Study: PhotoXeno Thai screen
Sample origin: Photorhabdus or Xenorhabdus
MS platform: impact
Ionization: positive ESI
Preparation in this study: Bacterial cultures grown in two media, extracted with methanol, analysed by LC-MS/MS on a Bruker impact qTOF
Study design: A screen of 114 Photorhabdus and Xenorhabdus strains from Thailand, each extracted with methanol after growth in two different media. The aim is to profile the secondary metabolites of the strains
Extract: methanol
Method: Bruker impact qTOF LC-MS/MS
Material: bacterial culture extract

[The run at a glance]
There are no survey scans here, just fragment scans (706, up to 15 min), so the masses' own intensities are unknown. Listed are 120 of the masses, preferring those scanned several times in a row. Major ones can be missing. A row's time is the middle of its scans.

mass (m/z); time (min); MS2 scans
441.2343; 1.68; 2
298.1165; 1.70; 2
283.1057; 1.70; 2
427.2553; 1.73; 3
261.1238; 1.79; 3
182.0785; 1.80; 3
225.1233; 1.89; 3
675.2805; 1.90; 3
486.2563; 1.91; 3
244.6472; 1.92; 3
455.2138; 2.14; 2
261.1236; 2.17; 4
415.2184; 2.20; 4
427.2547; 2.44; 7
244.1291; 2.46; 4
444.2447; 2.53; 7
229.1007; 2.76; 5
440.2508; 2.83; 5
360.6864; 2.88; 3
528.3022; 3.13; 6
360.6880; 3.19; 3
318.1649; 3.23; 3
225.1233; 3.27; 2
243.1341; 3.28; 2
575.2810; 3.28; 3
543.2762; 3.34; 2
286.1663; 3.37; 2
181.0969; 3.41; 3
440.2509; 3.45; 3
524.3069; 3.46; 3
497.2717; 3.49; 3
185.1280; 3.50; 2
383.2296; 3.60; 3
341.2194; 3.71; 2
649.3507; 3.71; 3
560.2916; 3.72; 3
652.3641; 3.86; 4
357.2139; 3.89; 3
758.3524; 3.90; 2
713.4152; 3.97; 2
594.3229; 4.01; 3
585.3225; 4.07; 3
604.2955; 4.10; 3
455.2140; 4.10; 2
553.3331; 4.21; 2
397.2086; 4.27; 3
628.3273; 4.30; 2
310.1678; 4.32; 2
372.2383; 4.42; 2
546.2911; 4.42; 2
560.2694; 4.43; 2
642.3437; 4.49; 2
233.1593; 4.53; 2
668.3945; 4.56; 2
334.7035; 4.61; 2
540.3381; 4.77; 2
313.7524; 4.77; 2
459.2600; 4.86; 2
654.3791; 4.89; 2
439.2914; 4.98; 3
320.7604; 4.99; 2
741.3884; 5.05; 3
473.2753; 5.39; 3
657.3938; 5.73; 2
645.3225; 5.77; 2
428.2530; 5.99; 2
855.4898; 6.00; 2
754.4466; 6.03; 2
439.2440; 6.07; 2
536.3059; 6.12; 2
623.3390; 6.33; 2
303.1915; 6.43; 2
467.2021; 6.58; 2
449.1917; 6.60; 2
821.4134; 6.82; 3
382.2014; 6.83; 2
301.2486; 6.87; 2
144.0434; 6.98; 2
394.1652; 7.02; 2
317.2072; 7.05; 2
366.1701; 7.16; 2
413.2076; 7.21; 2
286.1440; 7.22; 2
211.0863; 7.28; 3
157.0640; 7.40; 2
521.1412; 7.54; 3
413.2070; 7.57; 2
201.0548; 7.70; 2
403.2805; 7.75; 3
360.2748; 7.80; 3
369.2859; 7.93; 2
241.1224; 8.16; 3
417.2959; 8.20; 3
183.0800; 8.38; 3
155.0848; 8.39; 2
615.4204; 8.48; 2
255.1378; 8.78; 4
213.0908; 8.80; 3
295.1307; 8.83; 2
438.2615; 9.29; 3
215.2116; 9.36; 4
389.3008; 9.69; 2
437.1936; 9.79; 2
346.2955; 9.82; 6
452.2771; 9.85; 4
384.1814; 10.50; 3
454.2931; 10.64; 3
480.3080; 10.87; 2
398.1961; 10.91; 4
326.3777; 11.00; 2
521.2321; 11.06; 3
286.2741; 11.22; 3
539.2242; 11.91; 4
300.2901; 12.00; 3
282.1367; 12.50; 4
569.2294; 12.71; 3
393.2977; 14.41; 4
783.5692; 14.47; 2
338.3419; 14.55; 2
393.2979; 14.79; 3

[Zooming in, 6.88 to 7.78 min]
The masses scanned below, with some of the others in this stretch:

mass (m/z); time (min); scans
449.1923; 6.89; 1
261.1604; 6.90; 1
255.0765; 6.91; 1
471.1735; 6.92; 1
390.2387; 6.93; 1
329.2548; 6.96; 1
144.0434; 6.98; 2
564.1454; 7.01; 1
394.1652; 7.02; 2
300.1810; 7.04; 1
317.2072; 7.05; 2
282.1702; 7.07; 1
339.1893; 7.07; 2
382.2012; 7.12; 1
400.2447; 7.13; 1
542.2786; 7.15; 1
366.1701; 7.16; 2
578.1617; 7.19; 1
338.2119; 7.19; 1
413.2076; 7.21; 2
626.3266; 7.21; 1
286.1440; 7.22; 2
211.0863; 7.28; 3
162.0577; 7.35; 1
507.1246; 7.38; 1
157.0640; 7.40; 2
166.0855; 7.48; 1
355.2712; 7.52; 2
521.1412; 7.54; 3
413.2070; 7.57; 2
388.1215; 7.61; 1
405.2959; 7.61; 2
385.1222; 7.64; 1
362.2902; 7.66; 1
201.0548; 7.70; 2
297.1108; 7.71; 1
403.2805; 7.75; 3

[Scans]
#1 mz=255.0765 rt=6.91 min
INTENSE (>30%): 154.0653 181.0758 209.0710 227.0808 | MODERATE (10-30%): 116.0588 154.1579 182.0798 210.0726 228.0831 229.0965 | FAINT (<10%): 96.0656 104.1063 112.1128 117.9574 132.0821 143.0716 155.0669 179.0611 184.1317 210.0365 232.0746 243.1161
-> C14H11N2O3+; most likely C14H10N2O3 as [M+H]+. No structure assigned. A better scan would help confirm this.
Chance of each structure for C14H10N2O3 [M+H]+:
- 9H-Pyrido(3,4-b)indole-3-carboxylic acid, 1-acetyl-, CC(=O)c1nc(C(=O)O)cc2c1[nH]c1ccccc12: 12%
- O=C(O)c1cc2c([nH]c3ccccc32)c(C=CO)n1 (in silico): 8%
- none of these: 80%
Peak assignments:
- 227.0808 C13H11N2O2+ loss of CO
- 209.0710 C13H9N2O+ loss of CH2O2
- 181.0758 C12H9N2+ loss of C2H2O3
- 179.0611 C12H7N2+ loss of C2H4O3
- 154.0653 C11H8N+ loss of C3H3NO3

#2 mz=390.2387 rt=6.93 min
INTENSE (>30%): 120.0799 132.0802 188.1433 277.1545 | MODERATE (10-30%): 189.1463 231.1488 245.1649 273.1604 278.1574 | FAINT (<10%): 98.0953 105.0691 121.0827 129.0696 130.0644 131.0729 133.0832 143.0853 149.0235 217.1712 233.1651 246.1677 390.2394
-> Best ion formula, uncertain: C21H32N3O4+.
Peak assignments:
- 390.2394 C21H32N3O4+ (precursor)
- 273.1604 C16H21N2O2+ loss of C5H11NO2
- 245.1649 C15H21N2O+ loss of C6H11NO3
- 233.1651 C14H21N2O+ loss of C7H11NO3
- 231.1488 C14H19N2O+ loss of C7H13NO3
- 188.1433 C13H18N+
- 132.0802 C9H10N+
- 130.0644 C9H8N+
- 105.0691 C8H9+

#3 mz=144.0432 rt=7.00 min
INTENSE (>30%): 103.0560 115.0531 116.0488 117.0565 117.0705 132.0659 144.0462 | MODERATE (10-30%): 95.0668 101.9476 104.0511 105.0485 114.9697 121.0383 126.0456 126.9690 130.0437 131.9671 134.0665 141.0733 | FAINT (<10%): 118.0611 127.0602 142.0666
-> Best ion formula, uncertain: C9H6NO+. Much of the strong signal is not assigned to this ion.

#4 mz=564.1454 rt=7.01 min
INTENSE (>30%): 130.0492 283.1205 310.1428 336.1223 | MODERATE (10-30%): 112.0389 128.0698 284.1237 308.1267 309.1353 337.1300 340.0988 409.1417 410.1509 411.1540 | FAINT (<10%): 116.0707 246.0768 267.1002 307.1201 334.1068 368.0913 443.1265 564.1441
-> Fragments with one fitting formula: 116.0707 C5H10NO2+, 112.0389 C5H6NO2+. Candidate ion formulas, none certain: C29H26NO11+ 0.16. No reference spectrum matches.

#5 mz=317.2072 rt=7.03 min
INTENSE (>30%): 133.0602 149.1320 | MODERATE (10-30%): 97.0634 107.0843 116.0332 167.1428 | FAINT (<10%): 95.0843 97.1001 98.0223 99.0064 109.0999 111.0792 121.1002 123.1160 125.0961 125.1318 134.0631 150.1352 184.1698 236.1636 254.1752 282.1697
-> Fragments with one fitting formula: 149.1320 C11H17+, 97.1001 C7H13+. Candidate ion formulas, none certain: C15H29N2O5+ 0.10. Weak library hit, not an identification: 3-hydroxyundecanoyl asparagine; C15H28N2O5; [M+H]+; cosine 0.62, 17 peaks.

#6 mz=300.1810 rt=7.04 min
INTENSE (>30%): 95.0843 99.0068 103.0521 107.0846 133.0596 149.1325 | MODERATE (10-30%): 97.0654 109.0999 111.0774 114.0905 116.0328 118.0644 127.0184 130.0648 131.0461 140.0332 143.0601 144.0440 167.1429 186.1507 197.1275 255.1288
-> Best ion formula, uncertain: C15H26NO5+. A better scan would help confirm this.
Peak assignments:
- 167.1429 C11H19O+ loss of C4H7NO4
- 149.1325 C11H17+ loss of C4H9NO5
- 144.0440 C9H6NO+
- 140.0332 C6H6NO3+ loss of C9H20O2
- 130.0648 C9H8N+
- 118.0644 C8H8N+
- 116.0328 C4H6NO3+ loss of C11H20O2
- 114.0905 C6H12NO+ loss of C9H14O4
- 109.0999 C8H13+ loss of C7H13NO5
- 107.0846 C8H11+ loss of C7H15NO5
- 103.0521 C8H7+
- 99.0068 C4H3O3+
- 97.0654 C6H9O+
- 95.0843 C7H11+

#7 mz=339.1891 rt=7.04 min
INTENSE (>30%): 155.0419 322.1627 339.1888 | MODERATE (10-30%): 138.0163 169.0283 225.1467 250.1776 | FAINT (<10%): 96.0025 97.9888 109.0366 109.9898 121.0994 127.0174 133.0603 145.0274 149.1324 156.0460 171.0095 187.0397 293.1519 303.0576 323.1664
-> C15H28N2NaO5+; most likely C15H28N2O5 as [M+Na]+. No structure assigned. A better scan would help confirm this.
Chance of each structure for C15H28N2O5 [M+Na]+:
- 3-hydroxyundecanoyl asparagine, CCCCCCCCC(O)CC(=O)NC(CC(N)=O)C(=O)O (in silico): 10%
- none of these: 90%
Peak assignments:
- 339.1888 C15H28N2NaO5+ (precursor)
- 322.1627 C15H25NNaO5+ loss of NH3
- 155.0419 C4H8N2NaO3+ loss of C11H20O2
- 109.0366 C3H6N2NaO+

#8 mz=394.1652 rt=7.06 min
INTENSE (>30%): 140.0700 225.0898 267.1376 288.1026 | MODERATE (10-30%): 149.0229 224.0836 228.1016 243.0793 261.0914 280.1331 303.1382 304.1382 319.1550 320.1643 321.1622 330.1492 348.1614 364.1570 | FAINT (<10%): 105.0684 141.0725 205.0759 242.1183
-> Losses from the precursor: CH2O to 364.1570, CH2O2 to 348.1614, CH2O2 + H2O to 330.1492, C2H2O3 to 320.1643. Candidate ion formulas, none certain: C22H25N3O2P+ 0.09. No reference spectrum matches.

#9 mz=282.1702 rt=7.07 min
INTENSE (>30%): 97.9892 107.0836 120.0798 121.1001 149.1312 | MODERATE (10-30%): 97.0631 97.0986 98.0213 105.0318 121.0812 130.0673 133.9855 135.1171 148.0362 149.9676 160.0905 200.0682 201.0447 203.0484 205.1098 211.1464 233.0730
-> Fragments with one fitting formula: 135.1171 C10H15+, 97.0986 C7H13+. Candidate ion formulas, none certain: C12H28NO4S+ 0.35; C15H24NO4+ 0.11. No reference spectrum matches.

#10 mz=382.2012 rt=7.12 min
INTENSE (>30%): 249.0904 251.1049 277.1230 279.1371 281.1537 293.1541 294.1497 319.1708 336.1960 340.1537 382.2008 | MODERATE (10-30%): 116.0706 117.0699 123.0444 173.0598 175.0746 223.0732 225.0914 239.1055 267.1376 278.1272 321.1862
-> Losses from the precursor: C3H6 to 340.1537, CH2O2 to 336.1960. Fragments with one fitting formula: 116.0706 C5H10NO2+. Candidate ion formulas, none certain: C23H28NO4+ 0.50. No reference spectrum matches.

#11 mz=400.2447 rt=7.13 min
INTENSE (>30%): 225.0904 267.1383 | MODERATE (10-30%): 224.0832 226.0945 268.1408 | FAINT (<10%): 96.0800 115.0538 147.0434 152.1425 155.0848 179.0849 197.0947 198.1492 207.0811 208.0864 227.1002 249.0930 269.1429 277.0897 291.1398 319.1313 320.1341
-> Best ion formula, uncertain: C24H34NO4+.
Peak assignments:
- 267.1383 C18H19O2+ loss of C6H15NO2
- 225.0904 C15H13O2+ loss of C9H21NO2
- 207.0811 C15H11O+
- 198.1492 C11H20NO2+
- 197.0947 C14H13O+
- 179.0849 C14H11+
- 147.0434 C9H7O2+
- 115.0538 C9H7+

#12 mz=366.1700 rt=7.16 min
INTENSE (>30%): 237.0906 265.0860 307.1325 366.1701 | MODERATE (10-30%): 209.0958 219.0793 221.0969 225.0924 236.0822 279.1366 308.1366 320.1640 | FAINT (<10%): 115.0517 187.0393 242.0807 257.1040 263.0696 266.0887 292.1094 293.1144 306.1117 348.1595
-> Best ion formula, uncertain: C22H24NO4+.
Peak assignments:
- 366.1701 C22H24NO4+ (precursor)
- 348.1595 C22H22NO3+ loss of H2O
- 320.1640 C21H22NO2+ loss of CH2O2
- 307.1325 C20H19O3+ loss of C2H5NO
- 306.1117 C19H16NO3+ loss of C3H8O
- 293.1144 C19H17O3+ loss of C3H7NO
- 279.1366 C19H19O2+ loss of C3H5NO2
- 265.0860 C17H13O3+ loss of C5H11NO
- 263.0696 C17H11O3+ loss of C5H13NO
- 242.0807 C14H12NO3+ loss of C8H12O
- 237.0906 C16H13O2+ loss of C6H11NO2
- 221.0969 C16H13O+ loss of C6H11NO3
- 219.0793 C16H11O+ loss of C6H13NO3
- 209.0958 C15H13O+ loss of C7H11NO3
- 187.0393 C11H7O3+ loss of C11H17NO
- 115.0517 C9H7+

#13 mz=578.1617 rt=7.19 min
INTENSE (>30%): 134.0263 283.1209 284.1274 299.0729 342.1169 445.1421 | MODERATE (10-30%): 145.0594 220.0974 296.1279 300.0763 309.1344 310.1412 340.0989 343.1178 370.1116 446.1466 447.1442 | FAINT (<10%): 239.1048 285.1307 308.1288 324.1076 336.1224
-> Candidate ion formulas, none certain: C22H32N3O13S+ 0.14. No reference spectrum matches.

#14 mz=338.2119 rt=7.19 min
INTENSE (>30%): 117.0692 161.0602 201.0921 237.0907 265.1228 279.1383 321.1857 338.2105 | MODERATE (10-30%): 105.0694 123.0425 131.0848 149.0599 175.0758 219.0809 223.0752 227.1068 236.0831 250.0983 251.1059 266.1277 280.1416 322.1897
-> Losses from the precursor: NH3 to 321.1857, C3H9N to 279.1383. Candidate ion formulas, none certain: C22H28NO2+ 0.41. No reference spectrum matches.

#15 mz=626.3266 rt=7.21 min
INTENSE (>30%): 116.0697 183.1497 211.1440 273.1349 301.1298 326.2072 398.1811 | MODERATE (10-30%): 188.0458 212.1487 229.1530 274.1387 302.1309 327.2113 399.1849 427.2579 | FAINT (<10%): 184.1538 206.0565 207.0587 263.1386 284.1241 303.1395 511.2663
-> C31H44N7O7+; most likely C31H43N7O7 as [M+H]+. No structure assigned.
Peak assignments:
- 398.1811 C20H24N5O4+
- 229.1530 C11H21N2O3+
- 211.1440 C11H19N2O2+
- 183.1497 C10H19N2O+
- 116.0697 C5H10NO2+

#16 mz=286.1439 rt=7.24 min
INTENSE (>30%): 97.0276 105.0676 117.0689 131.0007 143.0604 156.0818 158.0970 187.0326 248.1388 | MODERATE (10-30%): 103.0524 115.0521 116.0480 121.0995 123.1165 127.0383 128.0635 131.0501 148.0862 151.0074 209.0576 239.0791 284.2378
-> Best ion formula, uncertain: C17H20NO3+. A better scan would help confirm this.

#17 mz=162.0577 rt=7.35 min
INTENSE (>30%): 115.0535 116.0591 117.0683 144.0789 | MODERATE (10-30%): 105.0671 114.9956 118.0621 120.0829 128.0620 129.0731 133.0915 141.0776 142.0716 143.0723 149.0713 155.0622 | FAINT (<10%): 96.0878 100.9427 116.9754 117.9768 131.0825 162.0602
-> Best ion formula, uncertain: C6H12NO2S+. The call may need more than this one scan. Much of the strong signal is not assigned to this ion.

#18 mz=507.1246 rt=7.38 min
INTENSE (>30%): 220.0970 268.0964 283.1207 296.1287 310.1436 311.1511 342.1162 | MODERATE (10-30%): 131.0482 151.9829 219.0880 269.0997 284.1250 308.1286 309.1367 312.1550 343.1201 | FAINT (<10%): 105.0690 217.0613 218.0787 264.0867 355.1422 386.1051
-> Reads as metal adduct ion.

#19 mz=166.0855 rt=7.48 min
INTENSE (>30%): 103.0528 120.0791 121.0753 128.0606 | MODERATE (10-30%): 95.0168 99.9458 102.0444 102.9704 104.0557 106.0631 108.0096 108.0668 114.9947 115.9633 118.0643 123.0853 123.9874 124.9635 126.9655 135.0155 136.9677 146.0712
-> C9H12NO2+; most likely C9H11NO2 as [M+H]+. No structure assigned. Much of the strong signal is not assigned to this ion.

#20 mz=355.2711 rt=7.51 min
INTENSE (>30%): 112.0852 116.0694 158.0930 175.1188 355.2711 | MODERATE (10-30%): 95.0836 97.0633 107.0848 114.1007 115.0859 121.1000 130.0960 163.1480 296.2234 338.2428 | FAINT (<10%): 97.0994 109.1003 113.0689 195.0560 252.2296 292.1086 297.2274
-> C18H35N4O3+; most likely C18H34N4O3 as [M+H]+. No structure assigned. A better scan would help confirm this.
Peak assignments:
- 355.2711 C18H35N4O3+ (precursor)
- 338.2428 C18H32N3O3+ loss of NH3
- 252.2296 C16H30NO+ loss of C2H5N3O2
- 175.1188 C6H15N4O2+ loss of C12H20O
- 163.1480 C12H19+ loss of C6H16N4O3
- 130.0960 C5H12N3O+
- 121.1000 C9H13+
- 116.0694 C5H10NO2+
- 115.0859 C5H11N2O+
- 114.1007 C5H12N3+
- 113.0689 C5H9N2O+
- 112.0852 C5H10N3+
- 109.1003 C8H13+
- 107.0848 C8H11+
- 97.0994 C7H13+
- 97.0633 C6H9O+
- 95.0836 C7H11+

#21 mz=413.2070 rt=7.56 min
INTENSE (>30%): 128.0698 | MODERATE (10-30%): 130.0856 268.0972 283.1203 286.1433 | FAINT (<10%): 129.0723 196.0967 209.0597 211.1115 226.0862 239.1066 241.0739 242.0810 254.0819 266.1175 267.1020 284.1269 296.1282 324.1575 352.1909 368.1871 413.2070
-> Candidate ion formulas, none certain: C20H33N2O5S+ 0.37; C23H29N2O5+ 0.17. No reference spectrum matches.

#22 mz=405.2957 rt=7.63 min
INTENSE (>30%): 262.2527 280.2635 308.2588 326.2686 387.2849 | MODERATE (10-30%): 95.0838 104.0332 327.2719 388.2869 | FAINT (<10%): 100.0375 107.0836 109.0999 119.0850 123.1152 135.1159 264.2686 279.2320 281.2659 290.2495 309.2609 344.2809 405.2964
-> C20H41N2O6+; most likely C20H40N2O6 as [M+H]+. No structure assigned.
Peak assignments:
- 405.2964 C20H41N2O6+ (precursor)
- 387.2849 C20H39N2O5+ loss of H2O
- 344.2809 C19H38NO4+ loss of CH3NO2
- 326.2686 C19H36NO3+ loss of CH5NO3
- 308.2588 C19H34NO2+
- 280.2635 C18H34NO+ loss of C2H7NO5
- 279.2320 C18H31O2+
- 264.2686 C18H34N+ loss of C2H7NO6
- 262.2527 C18H32N+
- 135.1159 C10H15+
- 123.1152 C9H15+
- 119.0850 C9H11+
- 109.0999 C8H13+
- 107.0836 C8H11+
- 104.0332 C3H6NO3+
- 100.0375 C4H6NO2+
- 95.0838 C7H11+

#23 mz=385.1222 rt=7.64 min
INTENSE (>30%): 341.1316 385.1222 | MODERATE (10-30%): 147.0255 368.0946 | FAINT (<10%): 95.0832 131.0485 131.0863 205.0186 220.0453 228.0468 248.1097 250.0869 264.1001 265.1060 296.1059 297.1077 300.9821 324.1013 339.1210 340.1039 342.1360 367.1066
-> Best ion formula, uncertain: C20H21N2O4S+.
Peak assignments:
- 385.1222 C20H21N2O4S+ (precursor)
- 368.0946 C20H18NO4S+ loss of NH3
- 367.1066 C20H19N2O3S+ loss of H2O
- 341.1316 C19H21N2O2S+ loss of CO2
- 324.1013 C19H18NO2S+ loss of CH3NO2
- 297.1077 C18H17O4+ loss of C2H4N2S
- 296.1059 C18H18NOS+ loss of C2H3NO3
- 264.1001 C17H14NO2+ loss of C3H7NO2S
- 248.1097 C14H18NOS+ loss of C6H3NO3
- 228.0468 C13H10NOS+ loss of C7H11NO3
- 147.0255 C9H7S+
- 131.0485 C9H7O+
- 95.0832 C7H11+

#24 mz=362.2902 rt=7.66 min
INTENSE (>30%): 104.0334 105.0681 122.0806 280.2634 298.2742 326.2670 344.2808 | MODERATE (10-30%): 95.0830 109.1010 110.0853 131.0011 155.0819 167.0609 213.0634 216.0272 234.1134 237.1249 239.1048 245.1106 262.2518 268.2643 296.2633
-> Losses from the precursor: H2O to 344.2808, 2 H2O to 326.2670, CH2O2 + H2O to 298.2742. Candidate ion formulas, none certain: C19H40NO5+ 0.80. Top candidate: [M+H]+ of C19H39NO5. Under C19H40NO5+: fragments: 344.2808 C19H38NO4+, 326.2670 C19H36NO3+, 298.2742 C18H36NO2+, 280.2634 C18H34NO+, 268.2643 C17H34NO+, 262.2518 C18H32N+, 122.0806 C4H12NO3+, 109.1010 C8H13+, 105.0681 C8H9+, 104.0334 C3H6NO3+, 95.0830 C7H11+. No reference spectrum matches.

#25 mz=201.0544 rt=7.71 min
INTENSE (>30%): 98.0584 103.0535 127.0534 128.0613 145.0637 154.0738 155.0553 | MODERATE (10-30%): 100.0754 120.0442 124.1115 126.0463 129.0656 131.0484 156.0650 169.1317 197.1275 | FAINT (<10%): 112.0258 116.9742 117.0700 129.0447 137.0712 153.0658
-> Best ion formula, uncertain: C12H9O3+. The call may need more than this one scan. Much of the strong signal is not assigned to this ion.

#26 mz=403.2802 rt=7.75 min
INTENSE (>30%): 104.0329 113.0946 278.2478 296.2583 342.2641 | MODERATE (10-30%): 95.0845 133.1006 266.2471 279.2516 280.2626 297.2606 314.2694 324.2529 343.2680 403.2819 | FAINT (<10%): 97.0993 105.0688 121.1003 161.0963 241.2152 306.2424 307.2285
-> Fragments with one fitting formula: 104.0329 C3H6NO3+, 97.0993 C7H13+. No confident formula. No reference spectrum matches.

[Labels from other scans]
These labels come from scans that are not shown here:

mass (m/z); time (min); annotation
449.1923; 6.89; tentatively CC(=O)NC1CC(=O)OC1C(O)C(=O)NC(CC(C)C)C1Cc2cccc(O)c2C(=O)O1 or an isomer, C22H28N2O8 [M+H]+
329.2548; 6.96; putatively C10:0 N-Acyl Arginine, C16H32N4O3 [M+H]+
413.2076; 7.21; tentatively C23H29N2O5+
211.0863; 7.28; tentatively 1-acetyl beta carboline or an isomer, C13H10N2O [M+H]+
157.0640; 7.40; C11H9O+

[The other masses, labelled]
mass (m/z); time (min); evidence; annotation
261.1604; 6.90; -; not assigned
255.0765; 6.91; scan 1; probably C14H10N2O3 [M+H]+
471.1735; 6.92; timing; probably [M+Na]+ of the molecule that gives 449.1923 (C22H28N2O8)
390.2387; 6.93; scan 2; tentatively C21H32N3O4+
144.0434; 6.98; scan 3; tentatively C9H6NO+ (the spectrum may be mixed)
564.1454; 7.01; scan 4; not assigned
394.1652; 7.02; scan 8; not assigned
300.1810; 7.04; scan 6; tentatively C15H26NO5+
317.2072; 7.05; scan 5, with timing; probably [M+H]+ of the molecule that gives 339.1893 (C15H28N2O5)
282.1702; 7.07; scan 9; not assigned
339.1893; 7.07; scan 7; probably C15H28N2O5 [M+Na]+
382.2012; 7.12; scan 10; not assigned
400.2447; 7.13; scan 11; tentatively C24H34NO4+
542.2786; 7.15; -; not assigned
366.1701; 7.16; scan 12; tentatively C22H24NO4+
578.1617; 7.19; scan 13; not assigned
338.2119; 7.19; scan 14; not assigned
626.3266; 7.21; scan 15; probably C31H43N7O7 [M+H]+
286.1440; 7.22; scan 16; tentatively C17H20NO3+
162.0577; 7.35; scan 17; tentatively C6H12NO2S+ (the spectrum may be mixed)
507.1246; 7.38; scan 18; probably a metal adduct ion
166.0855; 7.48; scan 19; probably C9H11NO2 [M+H]+ (the spectrum may be mixed)
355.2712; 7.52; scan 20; probably C18H34N4O3 [M+H]+
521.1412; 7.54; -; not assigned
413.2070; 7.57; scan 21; not assigned
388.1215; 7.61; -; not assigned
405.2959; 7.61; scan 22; probably C20H40N2O6 [M+H]+
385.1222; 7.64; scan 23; tentatively C20H21N2O4S+
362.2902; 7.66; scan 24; not assigned
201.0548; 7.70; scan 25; tentatively C12H9O3+ (the spectrum may be mixed)
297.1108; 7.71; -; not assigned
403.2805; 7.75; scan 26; not assigned

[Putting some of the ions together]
- At 6.89 min, 2 masses probably come from one molecule, tentatively CC(=O)NC1CC(=O)OC1C(O)C(=O)NC(CC(C)C)C1Cc2cccc(O)c2C(=O)O1 or an isomer (C22H28N2O8): 449.1923 [M+H]+ and 471.1735 [M+Na]+.
- At 7.07 min, 2 masses probably come from one molecule, C15H28N2O5: 339.1893 [M+Na]+ and 317.2072 [M+H]+.